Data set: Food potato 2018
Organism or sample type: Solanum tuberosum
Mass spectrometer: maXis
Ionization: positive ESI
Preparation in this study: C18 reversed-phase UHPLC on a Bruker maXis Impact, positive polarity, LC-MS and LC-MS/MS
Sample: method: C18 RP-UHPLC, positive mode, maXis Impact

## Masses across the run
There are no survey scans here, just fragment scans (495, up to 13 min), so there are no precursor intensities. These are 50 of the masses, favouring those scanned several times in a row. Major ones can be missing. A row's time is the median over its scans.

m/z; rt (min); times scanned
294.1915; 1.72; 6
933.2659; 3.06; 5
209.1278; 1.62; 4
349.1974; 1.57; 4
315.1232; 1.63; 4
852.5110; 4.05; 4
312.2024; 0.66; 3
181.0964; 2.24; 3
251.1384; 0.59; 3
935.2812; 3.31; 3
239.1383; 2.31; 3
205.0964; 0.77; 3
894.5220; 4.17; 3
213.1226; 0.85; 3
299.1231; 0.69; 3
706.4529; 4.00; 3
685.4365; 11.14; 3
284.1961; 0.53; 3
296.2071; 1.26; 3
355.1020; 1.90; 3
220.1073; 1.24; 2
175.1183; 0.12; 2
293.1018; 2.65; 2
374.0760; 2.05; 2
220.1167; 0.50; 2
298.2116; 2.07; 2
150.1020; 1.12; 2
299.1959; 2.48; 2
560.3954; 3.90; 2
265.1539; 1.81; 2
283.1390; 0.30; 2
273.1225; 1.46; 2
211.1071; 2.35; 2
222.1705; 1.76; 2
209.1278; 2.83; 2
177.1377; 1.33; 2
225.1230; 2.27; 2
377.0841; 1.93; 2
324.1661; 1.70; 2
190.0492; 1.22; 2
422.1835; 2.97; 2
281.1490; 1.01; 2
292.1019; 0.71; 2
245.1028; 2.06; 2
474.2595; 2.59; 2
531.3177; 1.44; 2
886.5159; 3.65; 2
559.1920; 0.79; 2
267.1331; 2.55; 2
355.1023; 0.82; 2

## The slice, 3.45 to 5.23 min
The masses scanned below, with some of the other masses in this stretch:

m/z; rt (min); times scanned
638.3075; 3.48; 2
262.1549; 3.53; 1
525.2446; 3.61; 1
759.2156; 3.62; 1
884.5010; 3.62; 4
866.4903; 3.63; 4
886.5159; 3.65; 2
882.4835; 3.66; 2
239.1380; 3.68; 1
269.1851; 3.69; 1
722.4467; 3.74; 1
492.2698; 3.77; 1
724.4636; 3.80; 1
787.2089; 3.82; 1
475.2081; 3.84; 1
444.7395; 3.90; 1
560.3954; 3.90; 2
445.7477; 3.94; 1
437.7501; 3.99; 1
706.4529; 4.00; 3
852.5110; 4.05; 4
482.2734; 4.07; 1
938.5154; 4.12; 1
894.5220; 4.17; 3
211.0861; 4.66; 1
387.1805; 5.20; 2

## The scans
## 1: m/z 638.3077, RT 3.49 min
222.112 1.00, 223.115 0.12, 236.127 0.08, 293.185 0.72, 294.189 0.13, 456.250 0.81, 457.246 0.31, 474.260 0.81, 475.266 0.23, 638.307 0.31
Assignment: [M+H]+ of C34H43N3O9; best candidate, uncertain: O=C(CCc1ccc(O)c(O)c1)NCCCCN(CCCNC(=O)CCc1ccc(O)c(O)c1)C(=O)CCc1ccc(O)c(O)c1. Estimated probability 0.59.
Structure candidates for C34H43N3O9 [M+H]+, most likely first: 0.59 O=C(CCc1ccc(O)c(O)c1)NCCCCN(CCCNC(=O)CCc1ccc(O)c(O)c1)C(=O)CCc1ccc(O)c(O)c1; 0.41 something else
Peak assignments: 222.112 = C12H16NO3+; 236.127 = C13H18NO3+; 293.185 = C16H25N2O3+; 457.246 = C29H33N2O3+; 638.307 = precursor

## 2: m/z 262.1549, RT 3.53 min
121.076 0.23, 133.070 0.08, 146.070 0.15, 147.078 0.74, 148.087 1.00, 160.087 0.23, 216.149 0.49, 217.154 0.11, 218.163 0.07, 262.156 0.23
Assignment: Likely formula C14H19N3O2 ([M+H]+, ion C14H20N3O2+). Estimated probability 0.96.
Peak assignments: 121.076 = C7H9N2+; 146.070 = C8H8N3+; 148.087 = C8H10N3+; 216.149 = C13H18N3+ (CH2O2 lost); 218.163 = C13H20N3+ (CO2 lost); 262.156 = precursor

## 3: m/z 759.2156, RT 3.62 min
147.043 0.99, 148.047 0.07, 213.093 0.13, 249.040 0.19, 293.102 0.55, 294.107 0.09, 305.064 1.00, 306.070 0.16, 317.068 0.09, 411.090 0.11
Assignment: Level 3: related to the [M]+ ion of Petunidin 3-(4'''-p-coumarylrutinoside), COc1cc(-c2[o+]c3cc(O)cc(O)c3cc2OC2OC(COC3OC(C)C(OC(=O)C=Cc4ccc(O)cc4)C(O)C3O)C(O)C(O)C2O)cc(O)c1O, with -C (-12.0000 Da). That gives C36H39O18+. The scaffold is a hypothesis.
Peak assignments: 147.043 = C9H7O2+; 293.102 = C15H17O6+; 305.064 = C15H13O7+; 317.068 = C9H17O12+

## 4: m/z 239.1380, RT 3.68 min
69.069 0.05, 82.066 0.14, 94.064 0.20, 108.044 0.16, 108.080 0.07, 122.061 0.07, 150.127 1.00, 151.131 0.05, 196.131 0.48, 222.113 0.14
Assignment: Likely formula C12H18N2O3 ([M+H]+, ion C12H19N2O3+). Estimated probability 0.98.
Peak assignments: 69.069 = C5H9+; 82.066 = C5H8N+; 94.064 = C6H8N+; 108.044 = C6H6NO+; 108.080 = C7H10N+; 150.127 = C10H16N+ (C2H3NO3 lost); 196.131 = C11H18NO2+ (HNCO lost); 222.113 = C12H16NO3+ (NH3 lost)

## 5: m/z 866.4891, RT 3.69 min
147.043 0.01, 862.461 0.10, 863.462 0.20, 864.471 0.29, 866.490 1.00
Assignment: Tentative composition C45H72NO15+. This ion alone may not settle the call.

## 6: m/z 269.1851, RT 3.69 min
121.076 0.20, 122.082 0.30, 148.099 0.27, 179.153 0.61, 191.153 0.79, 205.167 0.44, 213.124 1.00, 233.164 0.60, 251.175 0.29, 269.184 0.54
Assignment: Likely formula C14H24N2O3 ([M+H]+, ion C14H25N2O3+). Estimated probability 0.99. Likely class: Diazines.
Peak assignments: 121.076 = C7H9N2+; 122.082 = C4H12NO3+; 179.153 = C11H19N2+ (C3H6O3 lost); 191.153 = C12H19N2+ (C2H6O3 lost); 205.167 = C13H21N2+ (CH2O2 + H2O lost); 213.124 = C10H17N2O3+ (C4H8 lost); 233.164 = C14H21N2O+ (2 H2O lost); 251.175 = C14H23N2O2+ (H2O lost); 269.184 = precursor

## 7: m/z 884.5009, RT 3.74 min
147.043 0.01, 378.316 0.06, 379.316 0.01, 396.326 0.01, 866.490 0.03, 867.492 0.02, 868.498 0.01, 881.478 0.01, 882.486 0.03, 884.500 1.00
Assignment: Likely formula C45H73NO16 ([M+H]+, ion C45H74NO16+). Estimated probability 0.97.
Peak assignments: 147.043 = C9H7O2+; 378.316 = C27H40N+; 396.326 = C27H42NO+; 866.490 = C45H72NO15+ (H2O lost); 884.500 = precursor

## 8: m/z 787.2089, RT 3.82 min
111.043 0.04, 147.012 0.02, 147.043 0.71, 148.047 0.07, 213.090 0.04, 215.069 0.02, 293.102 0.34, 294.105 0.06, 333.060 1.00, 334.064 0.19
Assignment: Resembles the [M]+ spectrum of Petunidin 3-(4'''-p-coumarylrutinoside) (COc1cc(-c2[o+]c3cc(O)cc(O)c3cc2OC2OC(COC3OC(C)C(OC(=O)C=Cc4ccc(O)cc4)C(O)C3O)C(O)C(O)C2O)cc(O)c1O, m/z 771.2131); the precursor differs by +O. That gives C37H39O19+. Suggests an extra oxygen (hydroxylated or oxidized form). The link is tentative.
Peak assignments: 147.043 = C9H7O2+; 215.069 = C13H11O3+; 293.102 = C15H17O6+; 333.060 = C16H13O8+

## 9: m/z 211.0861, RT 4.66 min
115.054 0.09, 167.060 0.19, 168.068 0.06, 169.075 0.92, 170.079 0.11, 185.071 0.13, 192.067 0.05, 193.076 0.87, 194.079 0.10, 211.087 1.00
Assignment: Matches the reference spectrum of 1-acetyl beta carboline. Formula C13H10N2O, ion [M+H]+, structure CC(=O)c1nccc2c1[nH]c1ccccc12.
Peak assignments: 167.060 = C11H7N2+ (C2H4O lost); 169.075 = C11H9N2+ (C2H2O lost); 185.071 = C11H9N2O+ (C2H2 lost); 193.076 = C13H9N2+ (H2O lost); 211.087 = precursor

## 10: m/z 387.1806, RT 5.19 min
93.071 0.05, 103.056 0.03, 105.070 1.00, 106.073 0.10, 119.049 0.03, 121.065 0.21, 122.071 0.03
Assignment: [M+H]+ of C22H26O6; best candidate, uncertain: Cc1ccc(C2OC3COC(c4ccc(C)cc4)OC3C(C(O)CO)O2)cc1. Estimated probability 0.51.
Structure candidates for C22H26O6 [M+H]+, most likely first: 0.51 Cc1ccc(C2OC3COC(c4ccc(C)cc4)OC3C(C(O)CO)O2)cc1; 0.05 Cc1ccc(C2OCC(C3OC(c4ccc(C)cc4)OC3C(O)CO)O2)cc1; 0.04 Cc1ccc(C2OCC(C(O)C(O)C3COC(c4ccc(C)cc4)O3)O2)cc1; 0.40 something else
Peak assignments: 105.070 = C8H9+; 121.065 = C8H9O+

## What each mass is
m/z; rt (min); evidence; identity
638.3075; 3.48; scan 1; tentatively O=C(CCc1ccc(O)c(O)c1)NCCCCN(CCCNC(=O)CCc1ccc(O)c(O)c1)C(=O)CCc1ccc(O)c(O)c1, C34H43N3O9 [M+H]+
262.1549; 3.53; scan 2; probably C14H19N3O2 [M+H]+
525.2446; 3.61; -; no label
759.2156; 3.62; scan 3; C36H39O18+
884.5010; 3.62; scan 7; probably C45H73NO16 [M+H]+
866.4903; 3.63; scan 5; tentatively C45H72NO15+
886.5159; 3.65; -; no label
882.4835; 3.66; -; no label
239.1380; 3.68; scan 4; probably C12H18N2O3 [M+H]+
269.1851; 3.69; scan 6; probably C14H24N2O3 [M+H]+
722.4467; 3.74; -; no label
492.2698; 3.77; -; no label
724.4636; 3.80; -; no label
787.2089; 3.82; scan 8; C37H39O19+
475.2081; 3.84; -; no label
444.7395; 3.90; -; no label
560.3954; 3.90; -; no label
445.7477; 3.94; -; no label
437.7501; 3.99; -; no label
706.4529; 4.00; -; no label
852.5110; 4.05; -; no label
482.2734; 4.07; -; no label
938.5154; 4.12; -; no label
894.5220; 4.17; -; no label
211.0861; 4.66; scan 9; putatively 1-acetyl beta carboline, C13H10N2O [M+H]+
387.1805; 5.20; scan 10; tentatively Cc1ccc(C2OC3COC(c4ccc(C)cc4)OC3C(C(O)CO)O2)cc1, C22H26O6 [M+H]+